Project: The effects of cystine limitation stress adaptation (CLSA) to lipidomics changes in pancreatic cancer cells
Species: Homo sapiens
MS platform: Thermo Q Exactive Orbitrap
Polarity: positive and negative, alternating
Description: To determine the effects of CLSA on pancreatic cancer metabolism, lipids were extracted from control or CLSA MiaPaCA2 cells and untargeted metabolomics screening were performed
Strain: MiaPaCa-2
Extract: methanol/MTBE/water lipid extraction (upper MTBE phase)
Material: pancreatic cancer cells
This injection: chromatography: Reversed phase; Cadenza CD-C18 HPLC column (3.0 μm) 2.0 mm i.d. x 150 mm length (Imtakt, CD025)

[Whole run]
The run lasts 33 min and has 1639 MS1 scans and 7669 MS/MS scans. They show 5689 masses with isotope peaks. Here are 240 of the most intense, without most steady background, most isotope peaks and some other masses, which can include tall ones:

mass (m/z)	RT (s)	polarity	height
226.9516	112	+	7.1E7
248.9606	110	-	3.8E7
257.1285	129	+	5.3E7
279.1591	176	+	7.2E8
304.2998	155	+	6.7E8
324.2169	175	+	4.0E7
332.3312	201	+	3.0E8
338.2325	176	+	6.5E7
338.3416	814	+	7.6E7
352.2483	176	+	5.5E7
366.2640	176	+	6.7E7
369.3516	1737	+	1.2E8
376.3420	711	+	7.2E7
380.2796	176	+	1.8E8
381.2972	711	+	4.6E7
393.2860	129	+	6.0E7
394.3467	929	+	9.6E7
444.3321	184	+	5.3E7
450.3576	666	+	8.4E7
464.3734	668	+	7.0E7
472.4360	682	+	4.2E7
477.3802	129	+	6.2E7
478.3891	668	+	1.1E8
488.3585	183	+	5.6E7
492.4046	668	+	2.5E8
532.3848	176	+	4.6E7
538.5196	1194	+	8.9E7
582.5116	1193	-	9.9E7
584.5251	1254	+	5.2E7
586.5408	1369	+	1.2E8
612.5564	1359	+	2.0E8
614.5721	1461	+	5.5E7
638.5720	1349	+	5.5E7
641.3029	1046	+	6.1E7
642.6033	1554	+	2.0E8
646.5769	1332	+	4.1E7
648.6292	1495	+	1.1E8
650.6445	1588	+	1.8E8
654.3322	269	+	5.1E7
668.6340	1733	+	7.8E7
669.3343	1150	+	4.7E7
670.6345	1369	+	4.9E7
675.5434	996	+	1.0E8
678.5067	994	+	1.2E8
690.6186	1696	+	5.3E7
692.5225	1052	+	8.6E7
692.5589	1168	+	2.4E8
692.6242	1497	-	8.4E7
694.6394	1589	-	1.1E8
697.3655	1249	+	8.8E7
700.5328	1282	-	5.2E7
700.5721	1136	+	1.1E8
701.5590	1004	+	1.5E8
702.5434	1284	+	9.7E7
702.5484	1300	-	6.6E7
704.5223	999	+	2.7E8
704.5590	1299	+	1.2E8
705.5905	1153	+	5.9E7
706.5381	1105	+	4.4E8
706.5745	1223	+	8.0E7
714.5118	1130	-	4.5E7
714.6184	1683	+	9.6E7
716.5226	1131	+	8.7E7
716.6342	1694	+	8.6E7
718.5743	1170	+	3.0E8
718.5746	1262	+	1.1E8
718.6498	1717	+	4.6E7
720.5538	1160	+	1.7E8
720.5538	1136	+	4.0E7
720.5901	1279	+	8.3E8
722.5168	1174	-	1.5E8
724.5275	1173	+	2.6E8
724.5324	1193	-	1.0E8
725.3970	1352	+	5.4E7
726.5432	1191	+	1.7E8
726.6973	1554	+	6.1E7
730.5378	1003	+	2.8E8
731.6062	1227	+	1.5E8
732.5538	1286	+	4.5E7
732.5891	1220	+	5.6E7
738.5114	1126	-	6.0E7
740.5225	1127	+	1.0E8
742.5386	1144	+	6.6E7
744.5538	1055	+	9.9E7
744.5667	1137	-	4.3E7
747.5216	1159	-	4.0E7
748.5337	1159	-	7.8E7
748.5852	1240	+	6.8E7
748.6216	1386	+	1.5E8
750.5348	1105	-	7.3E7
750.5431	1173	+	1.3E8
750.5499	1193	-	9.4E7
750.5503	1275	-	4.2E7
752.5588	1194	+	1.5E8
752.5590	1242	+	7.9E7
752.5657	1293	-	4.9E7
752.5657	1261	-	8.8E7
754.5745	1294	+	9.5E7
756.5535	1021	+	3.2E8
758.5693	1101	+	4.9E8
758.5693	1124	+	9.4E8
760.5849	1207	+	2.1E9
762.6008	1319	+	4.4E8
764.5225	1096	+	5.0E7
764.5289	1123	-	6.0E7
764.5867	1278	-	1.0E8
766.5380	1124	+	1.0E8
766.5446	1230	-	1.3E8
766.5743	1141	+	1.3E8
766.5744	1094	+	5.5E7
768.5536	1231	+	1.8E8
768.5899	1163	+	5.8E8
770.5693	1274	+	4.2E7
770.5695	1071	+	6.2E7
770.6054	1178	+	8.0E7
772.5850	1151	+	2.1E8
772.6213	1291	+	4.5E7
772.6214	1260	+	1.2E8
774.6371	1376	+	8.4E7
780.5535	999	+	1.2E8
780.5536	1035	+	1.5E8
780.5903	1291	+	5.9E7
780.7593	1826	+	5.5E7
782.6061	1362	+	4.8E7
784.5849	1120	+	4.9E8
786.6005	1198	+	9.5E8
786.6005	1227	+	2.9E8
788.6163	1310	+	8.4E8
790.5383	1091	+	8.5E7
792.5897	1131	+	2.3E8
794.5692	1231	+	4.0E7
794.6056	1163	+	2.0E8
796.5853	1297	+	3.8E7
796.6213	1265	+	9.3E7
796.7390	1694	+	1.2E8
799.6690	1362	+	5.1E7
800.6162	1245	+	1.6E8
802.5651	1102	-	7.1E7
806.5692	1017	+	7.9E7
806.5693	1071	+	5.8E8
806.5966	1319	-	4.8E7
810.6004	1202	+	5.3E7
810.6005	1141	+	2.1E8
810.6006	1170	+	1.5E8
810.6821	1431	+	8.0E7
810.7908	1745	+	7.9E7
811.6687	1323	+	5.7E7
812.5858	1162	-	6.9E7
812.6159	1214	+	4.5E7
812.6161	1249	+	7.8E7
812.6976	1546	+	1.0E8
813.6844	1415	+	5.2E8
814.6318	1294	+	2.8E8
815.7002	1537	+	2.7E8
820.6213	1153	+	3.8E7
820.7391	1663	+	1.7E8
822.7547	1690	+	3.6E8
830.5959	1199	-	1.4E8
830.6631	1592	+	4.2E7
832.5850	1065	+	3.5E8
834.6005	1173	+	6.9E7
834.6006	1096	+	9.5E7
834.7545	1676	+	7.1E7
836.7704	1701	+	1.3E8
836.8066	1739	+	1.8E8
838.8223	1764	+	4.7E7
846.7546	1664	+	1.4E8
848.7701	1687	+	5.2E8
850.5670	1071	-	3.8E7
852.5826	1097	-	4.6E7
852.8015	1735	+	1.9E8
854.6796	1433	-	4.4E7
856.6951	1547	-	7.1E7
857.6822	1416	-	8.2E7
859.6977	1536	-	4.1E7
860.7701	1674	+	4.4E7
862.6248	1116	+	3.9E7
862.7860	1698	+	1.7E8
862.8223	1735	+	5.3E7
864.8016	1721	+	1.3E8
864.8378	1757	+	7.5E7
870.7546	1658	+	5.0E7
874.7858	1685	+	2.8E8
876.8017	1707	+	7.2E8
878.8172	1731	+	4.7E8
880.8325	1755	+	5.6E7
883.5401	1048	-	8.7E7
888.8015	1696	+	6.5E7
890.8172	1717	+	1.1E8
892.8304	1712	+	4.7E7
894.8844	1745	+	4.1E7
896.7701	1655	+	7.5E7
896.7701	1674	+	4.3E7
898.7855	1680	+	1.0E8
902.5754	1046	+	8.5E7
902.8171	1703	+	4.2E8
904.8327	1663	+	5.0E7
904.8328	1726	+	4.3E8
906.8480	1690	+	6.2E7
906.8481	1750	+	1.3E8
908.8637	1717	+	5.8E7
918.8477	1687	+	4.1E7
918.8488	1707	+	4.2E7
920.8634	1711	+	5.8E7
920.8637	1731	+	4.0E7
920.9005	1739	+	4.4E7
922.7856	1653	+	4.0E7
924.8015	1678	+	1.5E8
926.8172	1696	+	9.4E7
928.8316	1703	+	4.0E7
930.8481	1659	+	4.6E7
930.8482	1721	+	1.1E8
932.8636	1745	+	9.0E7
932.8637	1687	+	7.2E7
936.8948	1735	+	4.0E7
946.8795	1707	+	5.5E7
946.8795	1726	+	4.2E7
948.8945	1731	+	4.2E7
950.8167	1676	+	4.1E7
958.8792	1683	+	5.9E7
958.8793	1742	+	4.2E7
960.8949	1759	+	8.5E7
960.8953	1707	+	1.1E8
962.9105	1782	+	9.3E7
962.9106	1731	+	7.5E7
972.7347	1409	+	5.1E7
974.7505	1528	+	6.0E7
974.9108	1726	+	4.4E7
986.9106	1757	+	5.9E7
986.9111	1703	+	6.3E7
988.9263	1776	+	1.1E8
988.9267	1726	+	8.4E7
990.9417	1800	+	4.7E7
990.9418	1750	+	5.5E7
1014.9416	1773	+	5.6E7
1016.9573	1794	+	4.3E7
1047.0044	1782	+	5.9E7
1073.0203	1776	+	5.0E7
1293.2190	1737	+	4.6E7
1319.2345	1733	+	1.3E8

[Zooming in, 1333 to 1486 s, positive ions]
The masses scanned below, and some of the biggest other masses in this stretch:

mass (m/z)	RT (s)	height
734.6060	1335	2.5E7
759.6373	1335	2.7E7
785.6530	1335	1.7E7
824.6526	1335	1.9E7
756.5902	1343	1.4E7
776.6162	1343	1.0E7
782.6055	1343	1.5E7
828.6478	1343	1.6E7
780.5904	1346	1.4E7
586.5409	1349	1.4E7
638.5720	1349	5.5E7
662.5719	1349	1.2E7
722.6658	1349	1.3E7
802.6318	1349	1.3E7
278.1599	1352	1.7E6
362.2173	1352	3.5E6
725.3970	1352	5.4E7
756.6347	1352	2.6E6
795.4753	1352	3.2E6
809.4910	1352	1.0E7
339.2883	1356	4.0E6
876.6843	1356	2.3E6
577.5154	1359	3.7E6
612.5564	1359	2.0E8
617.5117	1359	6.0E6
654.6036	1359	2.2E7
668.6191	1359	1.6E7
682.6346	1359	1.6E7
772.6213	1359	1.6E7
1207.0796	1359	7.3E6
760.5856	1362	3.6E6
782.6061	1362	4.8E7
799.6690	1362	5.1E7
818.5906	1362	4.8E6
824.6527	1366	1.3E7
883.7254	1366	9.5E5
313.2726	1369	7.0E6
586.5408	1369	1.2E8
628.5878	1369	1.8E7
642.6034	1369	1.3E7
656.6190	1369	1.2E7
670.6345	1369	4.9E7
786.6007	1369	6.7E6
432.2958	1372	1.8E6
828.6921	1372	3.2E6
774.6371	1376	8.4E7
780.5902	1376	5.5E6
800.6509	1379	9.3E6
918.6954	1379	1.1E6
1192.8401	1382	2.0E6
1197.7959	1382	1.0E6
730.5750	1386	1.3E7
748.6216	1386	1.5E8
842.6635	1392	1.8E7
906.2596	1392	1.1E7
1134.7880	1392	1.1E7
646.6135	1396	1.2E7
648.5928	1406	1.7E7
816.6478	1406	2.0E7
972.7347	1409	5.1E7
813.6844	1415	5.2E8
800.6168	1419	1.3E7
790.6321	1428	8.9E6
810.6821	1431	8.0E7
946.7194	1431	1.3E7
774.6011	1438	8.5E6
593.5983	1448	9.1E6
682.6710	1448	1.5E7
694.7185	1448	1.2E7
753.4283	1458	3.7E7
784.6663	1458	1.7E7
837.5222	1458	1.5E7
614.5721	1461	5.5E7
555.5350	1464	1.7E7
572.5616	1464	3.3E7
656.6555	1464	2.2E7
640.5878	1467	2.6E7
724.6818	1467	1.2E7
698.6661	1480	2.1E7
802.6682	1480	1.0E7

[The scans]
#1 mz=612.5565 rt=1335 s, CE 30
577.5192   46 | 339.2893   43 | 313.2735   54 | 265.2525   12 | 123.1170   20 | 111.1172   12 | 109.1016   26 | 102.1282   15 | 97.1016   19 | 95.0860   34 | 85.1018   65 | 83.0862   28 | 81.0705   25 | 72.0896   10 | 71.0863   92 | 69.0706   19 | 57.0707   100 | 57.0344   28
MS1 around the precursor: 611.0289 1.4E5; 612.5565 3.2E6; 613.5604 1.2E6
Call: Ion formula C37H74NO5+; adduct and structure open. (p = 1.00). Class: Glycerolipids.
Peak assignments: 57.0344 = C3H5O+ | 57.0707 = C4H9+ | 69.0706 = C5H9+ | 71.0863 = C5H11+ | 81.0705 = C6H9+ | 83.0862 = C6H11+ | 85.1018 = C6H13+ | 95.0860 = C7H11+ | 97.1016 = C7H13+ | 109.1016 = C8H13+ | 111.1172 = C8H15+ | 123.1170 = C9H15+ | 265.2525 = C18H33O+ | 313.2735 = C19H37O3+ | 339.2893 = C21H39O3+ | 577.5192 = C37H69O4+ (loss of H2O + NH3)

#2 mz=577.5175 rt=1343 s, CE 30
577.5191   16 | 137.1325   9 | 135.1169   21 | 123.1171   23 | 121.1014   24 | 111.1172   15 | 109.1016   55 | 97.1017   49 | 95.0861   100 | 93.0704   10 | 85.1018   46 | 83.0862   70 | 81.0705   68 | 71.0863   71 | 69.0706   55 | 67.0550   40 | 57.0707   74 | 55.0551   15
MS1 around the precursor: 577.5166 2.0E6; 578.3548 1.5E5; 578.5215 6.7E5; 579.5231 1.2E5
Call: Ion formula probably C37H69O4+.
Peak assignments: 55.0551 = C4H7+ | 57.0707 = C4H9+ | 67.0550 = C5H7+ | 69.0706 = C5H9+ | 71.0863 = C5H11+ | 81.0705 = C6H9+ | 83.0862 = C6H11+ | 85.1018 = C6H13+ | 93.0704 = C7H9+ | 95.0861 = C7H11+ | 97.1017 = C7H13+ | 109.1016 = C8H13+ | 111.1172 = C8H15+ | 121.1014 = C9H13+ | 123.1171 = C9H15+ | 135.1169 = C10H15+ | 137.1325 = C10H17+ | 577.5191 = C37H69O4+ precursor

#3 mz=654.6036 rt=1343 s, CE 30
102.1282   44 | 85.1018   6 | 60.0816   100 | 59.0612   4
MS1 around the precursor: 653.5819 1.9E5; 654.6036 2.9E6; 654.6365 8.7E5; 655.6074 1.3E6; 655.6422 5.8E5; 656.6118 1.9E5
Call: Formula only (level 4): ion C40H80NO5+; adduct uncertain.
Peak assignments: 85.1018 = C6H13+

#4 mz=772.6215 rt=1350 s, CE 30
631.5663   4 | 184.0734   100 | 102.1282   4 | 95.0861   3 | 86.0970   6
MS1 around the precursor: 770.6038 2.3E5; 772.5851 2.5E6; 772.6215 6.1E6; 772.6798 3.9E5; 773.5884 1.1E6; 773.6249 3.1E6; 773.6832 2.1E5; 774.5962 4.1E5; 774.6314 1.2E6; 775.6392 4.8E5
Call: [M+H]+ of PC O-36:2, C44H86NO7P (rule-based lipid annotation).
Peak assignments: 86.0970 = C5H12N+ | 184.0734 = C5H15NO4P+

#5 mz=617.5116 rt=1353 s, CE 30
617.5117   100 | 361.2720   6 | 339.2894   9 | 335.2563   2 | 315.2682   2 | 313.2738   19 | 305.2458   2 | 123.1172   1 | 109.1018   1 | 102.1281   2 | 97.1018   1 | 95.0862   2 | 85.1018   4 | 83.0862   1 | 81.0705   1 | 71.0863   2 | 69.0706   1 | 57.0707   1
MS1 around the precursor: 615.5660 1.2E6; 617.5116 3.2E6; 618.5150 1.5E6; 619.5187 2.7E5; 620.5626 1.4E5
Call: This mass peaks at the same time as that of scan 1, and the two masses fit one molecule, C37H70O5, as [M+NH4]+ there and [M+Na]+ here. The ion is then C37H70NaO5+.
Peak assignments: 57.0707 = C4H9+ | 69.0706 = C5H9+ | 71.0863 = C5H11+ | 81.0705 = C6H9+ | 83.0862 = C6H11+ | 85.1018 = C6H13+ | 95.0862 = C7H11+ | 97.1018 = C7H13+ | 109.1018 = C8H13+ | 123.1172 = C9H15+ | 305.2458 = C18H34NaO2+ | 313.2738 = C19H37O3+ | 315.2682 = C22H35O+ | 335.2563 = C19H36NaO3+ | 339.2894 = C21H39O3+ | 361.2720 = C21H38NaO3+ | 617.5117 = C37H70NaO5+ precursor

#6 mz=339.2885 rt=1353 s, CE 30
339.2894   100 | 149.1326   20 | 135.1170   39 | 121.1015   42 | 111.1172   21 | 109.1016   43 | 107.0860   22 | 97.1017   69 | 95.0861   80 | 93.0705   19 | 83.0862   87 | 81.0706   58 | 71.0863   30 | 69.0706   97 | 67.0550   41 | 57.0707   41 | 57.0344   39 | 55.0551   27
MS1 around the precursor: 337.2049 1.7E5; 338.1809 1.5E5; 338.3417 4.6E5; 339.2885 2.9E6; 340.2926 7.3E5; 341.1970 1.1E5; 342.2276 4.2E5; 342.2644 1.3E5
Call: This mass peaks at the same time as that of scan 1, whose fragments include this mass, so it may be a piece formed before the scan. From this scan alone: Ion formula C21H39O3+; adduct and structure open. (p = 1.00). Class: Glycerolipids.
Peak assignments: 55.0551 = C4H7+ | 57.0344 = C3H5O+ | 57.0707 = C4H9+ | 67.0550 = C5H7+ | 69.0706 = C5H9+ | 71.0863 = C5H11+ | 81.0706 = C6H9+ | 83.0862 = C6H11+ | 93.0705 = C7H9+ | 95.0861 = C7H11+ | 97.1017 = C7H13+ | 107.0860 = C8H11+ | 109.1016 = C8H13+ | 111.1172 = C8H15+ | 121.1015 = C9H13+ | 135.1170 = C10H15+ | 149.1326 = C11H17+ | 339.2894 = C21H39O3+ precursor

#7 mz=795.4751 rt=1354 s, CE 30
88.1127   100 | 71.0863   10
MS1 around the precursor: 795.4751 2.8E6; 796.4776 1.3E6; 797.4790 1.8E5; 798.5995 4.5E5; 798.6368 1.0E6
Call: Low-mass fragments fit 88.1127 C5H14N+, 71.0863 C5H11+. Formula: undetermined. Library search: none.

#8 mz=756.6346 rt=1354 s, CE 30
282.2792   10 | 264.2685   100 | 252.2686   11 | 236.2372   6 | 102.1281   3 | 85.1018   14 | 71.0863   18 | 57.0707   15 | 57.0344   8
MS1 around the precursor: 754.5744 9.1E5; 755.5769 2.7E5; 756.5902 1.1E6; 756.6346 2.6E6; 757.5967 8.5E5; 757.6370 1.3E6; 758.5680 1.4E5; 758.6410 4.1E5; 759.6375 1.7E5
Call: Fragments are those of a hexosylceramide. Mass fits HexCer 18:1;O2/20:0, C44H85NO8, as [M+H]+.
Peak assignments: 57.0344 = C3H5O+ | 57.0707 = C4H9+ | 71.0863 = C5H11+ | 85.1018 = C6H13+ | 236.2372 = C16H30N+ | 252.2686 = C17H34N+ | 264.2685 = C18H34N+ | 282.2792 = C18H36NO+

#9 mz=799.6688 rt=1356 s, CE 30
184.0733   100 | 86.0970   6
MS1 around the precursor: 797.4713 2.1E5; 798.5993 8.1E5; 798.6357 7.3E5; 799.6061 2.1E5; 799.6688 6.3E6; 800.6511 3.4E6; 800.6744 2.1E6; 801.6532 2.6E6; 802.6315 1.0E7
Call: Lipid: SM 41:2;O2 (C46H91N2O6P, [M+H]+). Only the total of carbons and double bonds is known.
Peak assignments: 86.0970 = C5H12N+ | 184.0733 = C5H15NO4P+

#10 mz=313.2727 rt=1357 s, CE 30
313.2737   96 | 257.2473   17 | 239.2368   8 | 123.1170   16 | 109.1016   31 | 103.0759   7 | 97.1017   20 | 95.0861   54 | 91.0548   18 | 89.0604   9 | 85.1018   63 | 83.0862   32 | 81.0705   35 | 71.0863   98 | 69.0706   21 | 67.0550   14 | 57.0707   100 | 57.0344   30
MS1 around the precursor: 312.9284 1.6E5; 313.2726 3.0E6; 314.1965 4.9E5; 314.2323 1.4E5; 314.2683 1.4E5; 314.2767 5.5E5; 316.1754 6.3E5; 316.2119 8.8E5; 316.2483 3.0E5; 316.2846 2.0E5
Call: Ion formula C19H37O3+; adduct and structure open. (p = 1.00). Class: Glycerolipids. Possibly formed in the source.
Peak assignments: 57.0344 = C3H5O+ | 57.0707 = C4H9+ | 67.0550 = C5H7+ | 69.0706 = C5H9+ | 71.0863 = C5H11+ | 81.0705 = C6H9+ | 83.0862 = C6H11+ | 85.1018 = C6H13+ | 91.0548 = C7H7+ | 95.0861 = C7H11+ | 97.1017 = C7H13+ | 103.0759 = C5H11O2+ | 109.1016 = C8H13+ | 123.1170 = C9H15+ | 239.2368 = C16H31O+ (loss of C3H6O2) | 257.2473 = C16H33O2+ (loss of C3H4O) | 313.2737 = C19H37O3+ precursor

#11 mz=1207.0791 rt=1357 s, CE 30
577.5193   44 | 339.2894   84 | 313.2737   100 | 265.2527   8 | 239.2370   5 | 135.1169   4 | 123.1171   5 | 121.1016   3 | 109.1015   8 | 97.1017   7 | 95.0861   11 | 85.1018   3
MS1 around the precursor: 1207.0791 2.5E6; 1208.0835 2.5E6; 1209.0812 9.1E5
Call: This mass peaks at the same time as that of scan 1, and the two masses fit one molecule, C37H70O5, as [M+NH4]+ there and [2M+NH4]+ here. That would make the ion C74H144NO10+.
Peak assignments: 95.0861 = C7H11+ | 97.1017 = C7H13+ | 109.1015 = C8H13+ | 123.1171 = C9H15+ | 135.1169 = C10H15+ | 239.2370 = C16H31O+ | 265.2527 = C18H33O+ | 313.2737 = C19H37O3+ | 339.2894 = C21H39O3+

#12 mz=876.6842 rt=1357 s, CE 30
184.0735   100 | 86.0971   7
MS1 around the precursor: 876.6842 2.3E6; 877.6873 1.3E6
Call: Likely the lipid PC O-44:6 (C52H94NO7P, [M+H]+). (p = 0.88).
Peak assignments: 86.0971 = C5H12N+ | 184.0735 = C5H15NO4P+

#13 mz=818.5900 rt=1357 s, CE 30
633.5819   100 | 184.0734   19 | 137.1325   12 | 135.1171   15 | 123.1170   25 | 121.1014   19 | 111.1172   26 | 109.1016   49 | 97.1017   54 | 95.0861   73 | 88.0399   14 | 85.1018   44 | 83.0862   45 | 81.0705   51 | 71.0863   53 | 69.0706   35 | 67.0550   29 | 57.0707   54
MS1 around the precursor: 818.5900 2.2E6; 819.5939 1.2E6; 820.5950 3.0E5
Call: Fragments are those of a phosphatidylserine. Mass fits PS 38:1, C44H84NO10P, as [M+H]+. Sum composition; the individual chains are not resolved.
Peak assignments: 57.0707 = C4H9+ | 67.0550 = C5H7+ | 69.0706 = C5H9+ | 71.0863 = C5H11+ | 81.0705 = C6H9+ | 83.0862 = C6H11+ | 85.1018 = C6H13+ | 88.0399 = C3H6NO2+ | 95.0861 = C7H11+ | 97.1017 = C7H13+ | 109.1016 = C8H13+ | 111.1172 = C8H15+ | 121.1014 = C9H13+ | 123.1170 = C9H15+ | 135.1171 = C10H15+ | 137.1325 = C10H17+ | 633.5819 = C41H77O4+

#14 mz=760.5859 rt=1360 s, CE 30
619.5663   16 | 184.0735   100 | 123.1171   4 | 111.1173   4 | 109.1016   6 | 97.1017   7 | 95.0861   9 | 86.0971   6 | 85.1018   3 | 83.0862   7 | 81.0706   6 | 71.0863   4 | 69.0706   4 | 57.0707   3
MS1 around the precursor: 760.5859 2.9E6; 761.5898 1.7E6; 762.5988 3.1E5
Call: Ion formula C42H83NO8P+; adduct and structure open. (p = 0.99). Class: Glycerophospholipids.
Peak assignments: 69.0706 = C5H9+ | 81.0706 = C6H9+ | 83.0862 = C6H11+ | 86.0971 = C5H12N+ | 95.0861 = C7H11+ | 97.1017 = C7H13+ | 109.1016 = C8H13+ | 184.0735 = C5H15NO4P+ | 619.5663 = C40H75O4+

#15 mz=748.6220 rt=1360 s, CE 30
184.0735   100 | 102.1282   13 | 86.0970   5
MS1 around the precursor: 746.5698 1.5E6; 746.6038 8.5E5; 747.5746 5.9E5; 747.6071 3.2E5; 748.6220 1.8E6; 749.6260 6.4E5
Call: Level 3: PC O-34:0 | C42H86NO7P | [M+H]+. Only the total of carbons and double bonds is known.
Peak assignments: 86.0970 = C5H12N+ | 102.1282 = C6H16N+ | 184.0735 = C5H15NO4P+

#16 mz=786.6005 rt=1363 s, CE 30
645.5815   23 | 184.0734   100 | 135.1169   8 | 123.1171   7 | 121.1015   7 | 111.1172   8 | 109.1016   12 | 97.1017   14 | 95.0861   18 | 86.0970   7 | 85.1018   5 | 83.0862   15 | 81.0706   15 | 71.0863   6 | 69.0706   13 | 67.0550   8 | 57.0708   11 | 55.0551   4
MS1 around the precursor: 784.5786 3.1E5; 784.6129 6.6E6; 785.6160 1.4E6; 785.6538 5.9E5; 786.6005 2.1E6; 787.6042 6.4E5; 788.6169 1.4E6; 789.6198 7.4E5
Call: Ion formula C44H85NO8P+; adduct and structure open. (p = 0.97). Class: Glycerophospholipids.
Peak assignments: 55.0551 = C4H7+ | 57.0708 = C4H9+ | 67.0550 = C5H7+ | 69.0706 = C5H9+ | 71.0863 = C5H11+ | 81.0706 = C6H9+ | 83.0862 = C6H11+ | 85.1018 = C6H13+ | 86.0970 = C5H12N+ | 95.0861 = C7H11+ | 97.1017 = C7H13+ | 109.1016 = C8H13+ | 111.1172 = C8H15+ | 121.1015 = C9H13+ | 123.1171 = C9H15+ | 135.1169 = C10H15+ | 184.0734 = C5H15NO4P+ | 645.5815 = C42H77O4+

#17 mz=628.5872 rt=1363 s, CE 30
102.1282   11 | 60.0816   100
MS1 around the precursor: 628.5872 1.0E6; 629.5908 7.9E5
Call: Ion formula probably C38H78NO5+. (p = 0.76).
Peak assignments: 60.0816 = C3H10N+ | 102.1282 = C6H16N+

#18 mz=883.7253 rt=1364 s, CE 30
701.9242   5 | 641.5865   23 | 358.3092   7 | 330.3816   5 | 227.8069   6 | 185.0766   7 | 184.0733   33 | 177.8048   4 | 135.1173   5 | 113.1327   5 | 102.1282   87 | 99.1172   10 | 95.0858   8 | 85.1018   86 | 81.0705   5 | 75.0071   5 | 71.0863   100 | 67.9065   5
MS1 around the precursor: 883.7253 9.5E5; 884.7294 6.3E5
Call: Low-mass fragments fit 113.1327 C8H17+, 102.1282 C6H16N+, 99.1172 C7H15+, 95.0858 C7H11+, 85.1018 C6H13+, 81.0705 C6H9+, 75.0071 C2H3O3+, 71.0863 C5H11+. Formula: undetermined. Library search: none.

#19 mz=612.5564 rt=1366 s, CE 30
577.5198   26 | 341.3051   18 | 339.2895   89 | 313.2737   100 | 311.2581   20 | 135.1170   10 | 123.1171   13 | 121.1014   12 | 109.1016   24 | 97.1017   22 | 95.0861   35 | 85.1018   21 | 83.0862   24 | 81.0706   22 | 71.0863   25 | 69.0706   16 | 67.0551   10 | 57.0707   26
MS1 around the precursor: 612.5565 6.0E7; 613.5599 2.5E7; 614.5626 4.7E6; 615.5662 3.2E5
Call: The fragments point to diacylglycerol: DG 16:0_18:1, C37H70O5, [M+NH4]+.
Peak assignments: 57.0707 = C4H9+ | 67.0551 = C5H7+ | 69.0706 = C5H9+ | 71.0863 = C5H11+ | 81.0706 = C6H9+ | 83.0862 = C6H11+ | 85.1018 = C6H13+ | 95.0861 = C7H11+ | 97.1017 = C7H13+ | 109.1016 = C8H13+ | 121.1014 = C9H13+ | 123.1171 = C9H15+ | 135.1170 = C10H15+ | 311.2581 = C19H35O3+ | 313.2737 = C19H37O3+ | 339.2895 = C21H39O3+ | 341.3051 = C21H41O3+ | 577.5198 = C37H69O4+ (loss of H2O + NH3)

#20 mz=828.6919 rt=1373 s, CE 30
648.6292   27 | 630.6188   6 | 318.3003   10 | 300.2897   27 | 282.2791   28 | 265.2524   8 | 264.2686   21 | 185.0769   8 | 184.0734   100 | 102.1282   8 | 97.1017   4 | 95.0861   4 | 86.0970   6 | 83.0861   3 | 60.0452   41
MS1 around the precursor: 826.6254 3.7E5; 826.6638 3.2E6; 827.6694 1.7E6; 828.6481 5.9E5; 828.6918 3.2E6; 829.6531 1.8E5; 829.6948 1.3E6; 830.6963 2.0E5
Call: Precursor loses C6H12O6 to 648.6292. Low-mass fragments fit 102.1282 C6H16N+, 86.0970 C5H12N+, 60.0452 C2H6NO+. Formula: undetermined. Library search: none.

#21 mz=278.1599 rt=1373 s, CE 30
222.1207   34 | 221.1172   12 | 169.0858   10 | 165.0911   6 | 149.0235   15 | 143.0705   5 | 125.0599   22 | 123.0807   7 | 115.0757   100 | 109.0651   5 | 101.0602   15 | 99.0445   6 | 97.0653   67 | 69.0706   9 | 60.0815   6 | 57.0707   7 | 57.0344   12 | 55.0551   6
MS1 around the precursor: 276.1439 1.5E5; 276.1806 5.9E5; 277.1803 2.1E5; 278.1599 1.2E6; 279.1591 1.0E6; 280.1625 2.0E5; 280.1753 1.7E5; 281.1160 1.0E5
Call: Ion C12H24NO6+, likely [M+NH4]+ of C12H20O6; structure open. (p = 0.80).
Peak assignments: 55.0551 = C4H7+ | 57.0344 = C3H5O+ | 57.0707 = C4H9+ | 69.0706 = C5H9+ | 97.0653 = C6H9O+ | 99.0445 = C5H7O2+ | 101.0602 = C5H9O2+ | 109.0651 = C7H9O+ | 115.0757 = C6H11O2+ | 123.0807 = C8H11O+ | 125.0599 = C7H9O2+ | 143.0705 = C7H11O3+ | 149.0235 = C8H5O3+ | 165.0911 = C10H13O2+ | 169.0858 = C9H13O3+

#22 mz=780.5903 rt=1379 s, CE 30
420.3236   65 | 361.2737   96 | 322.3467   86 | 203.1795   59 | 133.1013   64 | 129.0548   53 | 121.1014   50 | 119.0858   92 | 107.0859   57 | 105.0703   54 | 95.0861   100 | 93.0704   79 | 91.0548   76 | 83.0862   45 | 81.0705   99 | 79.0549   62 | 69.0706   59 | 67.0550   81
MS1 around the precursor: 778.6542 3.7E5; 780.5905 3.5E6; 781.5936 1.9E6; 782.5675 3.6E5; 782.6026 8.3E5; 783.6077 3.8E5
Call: Likely the lipid PE O-38:2 (C43H84NO7P, [M+Na]+). This ion alone may not settle the call. (p = 0.82).
Peak assignments: 67.0550 = C5H7+ | 69.0706 = C5H9+ | 79.0549 = C6H7+ | 81.0705 = C6H9+ | 83.0862 = C6H11+ | 91.0548 = C7H7+ | 93.0704 = C7H9+ | 95.0861 = C7H11+ | 105.0703 = C8H9+ | 107.0859 = C8H11+ | 119.0858 = C9H11+ | 121.1014 = C9H13+ | 129.0548 = C6H9O3+ | 133.1013 = C10H13+ | 203.1795 = C15H23+ | 322.3467 = C22H44N+ | 361.2737 = C23H37O3+

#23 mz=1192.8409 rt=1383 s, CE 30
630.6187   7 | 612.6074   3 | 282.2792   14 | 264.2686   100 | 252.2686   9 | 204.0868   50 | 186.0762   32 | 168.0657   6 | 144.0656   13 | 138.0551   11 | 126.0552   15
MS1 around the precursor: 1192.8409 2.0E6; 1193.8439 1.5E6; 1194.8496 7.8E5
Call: [M+NH4]+ of C62H114N2O18; a weak lead is GA2 d18:1/24:1, CCCCCCCCC=CCCCCCCCCCCCCCC(=O)NC(COC1OC(CO)C(OC2OC(CO)C(OC3OC(CO)C(O)C(O)C3NC(C)=O)C(O)C2O)C(O)C1O)C(O)C=CCCCCCCCCCCCCC or something close to it. (p = 0.51). Class: Sphingolipids.
Peak assignments: 126.0552 = C6H8NO2+ | 138.0551 = C7H8NO2+ | 144.0656 = C6H10NO3+ | 168.0657 = C8H10NO3+ | 186.0762 = C8H12NO4+ | 204.0868 = C8H14NO5+ | 252.2686 = C17H34N+ | 264.2686 = C18H34N+ | 282.2792 = C18H36NO+
Ranked candidates for C62H114N2O18 [M+NH4]+: GA2 d18:1/24:1, CCCCCCCCC=CCCCCCCCCCCCCCC(=O)NC(COC1OC(CO)C(OC2OC(CO)C(OC3OC(CO)C(O)C(O)C3NC(C)=O)C(O)C2O)C(O)C1O)C(O)C=CCCCCCCCCCCCCC: 11% | CCCCCCCCC=CCCCCCCCCCCCCCC(=O)NC(COC1OC(CO)C(OC2OC(CO)C(O)C(OC3OC(CO)C(O)C(O)C3NC(C)=O)C2O)C(O)C1O)C(O)C=CCCCCCCCCCCCCC: 4% | none of these: 85%

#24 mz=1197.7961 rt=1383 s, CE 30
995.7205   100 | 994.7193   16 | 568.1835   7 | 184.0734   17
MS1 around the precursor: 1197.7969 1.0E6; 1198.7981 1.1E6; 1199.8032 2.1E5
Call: Elutes with scan 23, and together they fit one molecule, C62H114N2O18, as [M+NH4]+ there and [M+Na]+ here. The ion is then C62H114N2NaO18+.

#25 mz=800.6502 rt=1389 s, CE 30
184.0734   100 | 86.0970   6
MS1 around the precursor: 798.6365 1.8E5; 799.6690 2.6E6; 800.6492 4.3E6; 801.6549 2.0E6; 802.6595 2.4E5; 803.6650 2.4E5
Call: Lipid: PC O-38:2 (C46H90NO7P, [M+H]+).
Peak assignments: 86.0970 = C5H12N+ | 184.0734 = C5H15NO4P+

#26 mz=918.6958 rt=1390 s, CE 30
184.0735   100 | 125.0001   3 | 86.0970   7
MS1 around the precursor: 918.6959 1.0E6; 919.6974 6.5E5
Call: Ion C54H97NO8P+, likely [M+H]+ of C54H96NO8P; structure open. (p = 1.00). Class: Glycerophospholipids.
Peak assignments: 86.0970 = C5H12N+ | 184.0735 = C5H15NO4P+

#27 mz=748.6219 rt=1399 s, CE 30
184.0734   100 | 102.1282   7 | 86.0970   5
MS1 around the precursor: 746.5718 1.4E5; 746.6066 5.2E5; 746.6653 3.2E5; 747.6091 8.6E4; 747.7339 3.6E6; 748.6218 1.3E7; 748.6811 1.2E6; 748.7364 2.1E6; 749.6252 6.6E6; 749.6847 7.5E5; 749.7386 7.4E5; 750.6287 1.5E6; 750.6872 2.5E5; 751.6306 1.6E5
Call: Level 3: PC O-34:0 | C42H86NO7P | [M+H]+. Sum composition; the individual chains are not resolved.
Peak assignments: 86.0970 = C5H12N+ | 102.1282 = C6H16N+ | 184.0734 = C5H15NO4P+

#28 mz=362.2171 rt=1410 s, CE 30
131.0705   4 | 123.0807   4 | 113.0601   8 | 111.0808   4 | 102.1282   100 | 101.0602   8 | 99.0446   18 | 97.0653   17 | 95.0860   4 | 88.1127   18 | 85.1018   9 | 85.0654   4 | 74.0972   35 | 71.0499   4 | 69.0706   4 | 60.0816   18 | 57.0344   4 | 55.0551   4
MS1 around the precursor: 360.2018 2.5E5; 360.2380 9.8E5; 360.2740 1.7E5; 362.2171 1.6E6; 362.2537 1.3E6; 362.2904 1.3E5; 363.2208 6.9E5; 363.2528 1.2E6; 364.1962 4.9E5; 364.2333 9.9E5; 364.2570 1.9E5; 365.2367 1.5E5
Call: Low-mass fragments fit 113.0601 C6H9O2+, 102.1282 C6H16N+, 101.0602 C5H9O2+, 99.0446 C5H7O2+, 97.0653 C6H9O+, 88.1127 C5H14N+, 85.1018 C6H13+, 74.0972 C4H12N+, 60.0816 C3H10N+. Formula: undetermined. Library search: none.

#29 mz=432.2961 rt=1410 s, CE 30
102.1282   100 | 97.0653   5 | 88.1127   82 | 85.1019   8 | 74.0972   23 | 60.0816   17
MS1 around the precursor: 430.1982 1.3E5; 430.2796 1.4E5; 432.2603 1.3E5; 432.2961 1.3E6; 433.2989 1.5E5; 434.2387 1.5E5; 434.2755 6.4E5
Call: Ion formula probably C22H42NO7+. (p = 0.50).
Peak assignments: 85.1019 = C6H13+ | 97.0653 = C6H9O+

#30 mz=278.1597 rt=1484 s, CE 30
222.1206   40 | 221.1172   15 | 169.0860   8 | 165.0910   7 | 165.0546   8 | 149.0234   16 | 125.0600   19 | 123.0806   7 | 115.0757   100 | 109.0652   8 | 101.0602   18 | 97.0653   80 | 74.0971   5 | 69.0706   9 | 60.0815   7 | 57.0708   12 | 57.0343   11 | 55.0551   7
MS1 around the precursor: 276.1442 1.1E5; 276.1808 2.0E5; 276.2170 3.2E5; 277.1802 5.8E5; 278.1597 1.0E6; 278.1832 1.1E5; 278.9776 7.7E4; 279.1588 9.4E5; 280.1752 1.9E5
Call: Ion C12H24NO6+, likely [M+NH4]+ of C12H20O6; structure open. (p = 0.80).
Peak assignments: 55.0551 = C4H7+ | 57.0343 = C3H5O+ | 57.0708 = C4H9+ | 69.0706 = C5H9+ | 97.0653 = C6H9O+ | 101.0602 = C5H9O2+ | 109.0652 = C7H9O+ | 115.0757 = C6H11O2+ | 123.0806 = C8H11O+ | 125.0600 = C7H9O2+ | 149.0234 = C8H5O3+ | 165.0546 = C9H9O3+ | 165.0910 = C10H13O2+ | 169.0860 = C9H13O3+

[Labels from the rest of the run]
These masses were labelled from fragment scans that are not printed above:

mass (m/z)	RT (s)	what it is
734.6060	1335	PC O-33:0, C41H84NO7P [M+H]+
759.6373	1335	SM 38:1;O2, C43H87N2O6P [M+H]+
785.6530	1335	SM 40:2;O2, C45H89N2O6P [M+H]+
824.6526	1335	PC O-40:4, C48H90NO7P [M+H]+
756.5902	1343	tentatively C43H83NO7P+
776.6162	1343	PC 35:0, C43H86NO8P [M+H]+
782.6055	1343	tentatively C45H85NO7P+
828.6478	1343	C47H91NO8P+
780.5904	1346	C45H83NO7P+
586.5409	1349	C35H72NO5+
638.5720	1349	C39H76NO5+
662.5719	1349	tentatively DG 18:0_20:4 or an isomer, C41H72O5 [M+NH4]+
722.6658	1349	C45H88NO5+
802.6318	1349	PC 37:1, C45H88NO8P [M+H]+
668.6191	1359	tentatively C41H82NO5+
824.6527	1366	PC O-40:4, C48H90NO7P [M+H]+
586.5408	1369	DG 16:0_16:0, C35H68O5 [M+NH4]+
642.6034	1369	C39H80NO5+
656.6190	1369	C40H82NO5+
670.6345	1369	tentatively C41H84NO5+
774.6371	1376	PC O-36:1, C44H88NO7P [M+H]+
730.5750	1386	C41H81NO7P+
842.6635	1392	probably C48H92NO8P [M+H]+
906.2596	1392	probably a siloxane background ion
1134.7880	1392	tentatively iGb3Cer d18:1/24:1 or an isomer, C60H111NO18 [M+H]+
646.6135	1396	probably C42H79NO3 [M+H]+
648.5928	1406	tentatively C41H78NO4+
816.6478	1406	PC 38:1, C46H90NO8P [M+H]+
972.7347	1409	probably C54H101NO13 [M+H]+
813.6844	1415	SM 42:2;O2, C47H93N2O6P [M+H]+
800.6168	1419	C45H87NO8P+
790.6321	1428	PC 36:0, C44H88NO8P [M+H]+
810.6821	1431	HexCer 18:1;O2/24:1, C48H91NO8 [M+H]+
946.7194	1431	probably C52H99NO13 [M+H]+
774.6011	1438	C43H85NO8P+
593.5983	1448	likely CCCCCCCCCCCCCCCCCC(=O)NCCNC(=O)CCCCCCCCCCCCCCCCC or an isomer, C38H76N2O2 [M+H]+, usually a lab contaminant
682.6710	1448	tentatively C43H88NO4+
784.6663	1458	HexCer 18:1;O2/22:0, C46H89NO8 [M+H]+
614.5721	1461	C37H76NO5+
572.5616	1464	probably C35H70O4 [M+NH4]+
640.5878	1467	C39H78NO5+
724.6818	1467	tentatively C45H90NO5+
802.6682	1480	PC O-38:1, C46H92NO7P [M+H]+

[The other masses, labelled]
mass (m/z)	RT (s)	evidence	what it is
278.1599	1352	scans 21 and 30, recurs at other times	probably C12H20O6 [M+NH4]+ (perhaps background, or a peak's tail)
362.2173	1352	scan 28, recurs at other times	unknown (perhaps background, or a peak's tail)
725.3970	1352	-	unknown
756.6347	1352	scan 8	HexCer 18:1;O2/20:0, C44H85NO8 [M+H]+
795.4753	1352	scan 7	unknown
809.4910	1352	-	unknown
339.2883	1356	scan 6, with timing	C21H39O3+, probably an in-source fragment of the molecule that gives 612.5564 (DG 16:0_18:1)
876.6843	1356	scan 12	likely PC O-44:6, C52H94NO7P [M+H]+
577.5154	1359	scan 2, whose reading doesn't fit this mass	unknown
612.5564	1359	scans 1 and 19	DG 16:0_18:1, C37H70O5 [M+NH4]+
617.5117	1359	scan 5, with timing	probably [M+Na]+ of the molecule that gives 612.5564 (DG 16:0_18:1)
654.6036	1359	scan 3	C40H80NO5+
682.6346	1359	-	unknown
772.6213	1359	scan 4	PC O-36:2, C44H86NO7P [M+H]+
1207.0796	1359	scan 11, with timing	probably [2M+NH4]+ of the molecule that gives 612.5564 (DG 16:0_18:1)
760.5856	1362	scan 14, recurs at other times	C42H83NO8P+ (perhaps background, or a peak's tail)
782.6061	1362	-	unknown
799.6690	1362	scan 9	SM 41:2;O2, C46H91N2O6P [M+H]+
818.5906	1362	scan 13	PS 38:1, C44H84NO10P [M+H]+
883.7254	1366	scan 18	unknown
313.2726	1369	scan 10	C19H37O3+
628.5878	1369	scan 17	tentatively C38H78NO5+
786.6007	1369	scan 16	C44H85NO8P+
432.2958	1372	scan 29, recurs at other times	tentatively C22H42NO7+ (perhaps background, or a peak's tail)
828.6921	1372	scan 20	unknown
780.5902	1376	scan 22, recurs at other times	likely PE O-38:2, C43H84NO7P [M+Na]+ (perhaps background, or a peak's tail)
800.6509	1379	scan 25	PC O-38:2, C46H90NO7P [M+H]+
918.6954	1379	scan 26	probably C54H96NO8P [M+H]+
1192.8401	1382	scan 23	tentatively GA2 d18:1/24:1 or an isomer, C62H114N2O18 [M+NH4]+
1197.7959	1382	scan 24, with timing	probably [M+Na]+ of the molecule that gives 1192.8401 (tentatively GA2 d18:1/24:1 or an isomer)
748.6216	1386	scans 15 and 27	PC O-34:0, C42H86NO7P [M+H]+
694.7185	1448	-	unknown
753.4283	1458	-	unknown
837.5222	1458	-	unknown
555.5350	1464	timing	probably [M+H]+ of the molecule that gives 572.5616 (C35H70O4)
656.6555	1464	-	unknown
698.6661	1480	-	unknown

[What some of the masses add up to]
- At 1359 s, 4 masses probably come from one molecule, DG 16:0_18:1 (C37H70O5): 612.5564 [M+NH4]+, 617.5117 [M+Na]+, 1207.0796 [2M+NH4]+ and 339.2883 fragment.
- At 1382 s, 2 masses probably come from one molecule, tentatively GA2 d18:1/24:1 or an isomer (C62H114N2O18): 1192.8401 [M+NH4]+ and 1197.7959 [M+Na]+.
- At 1464 s, 2 masses probably come from one molecule, C35H70O4: 572.5616 [M+NH4]+ and 555.5350 [M+H]+.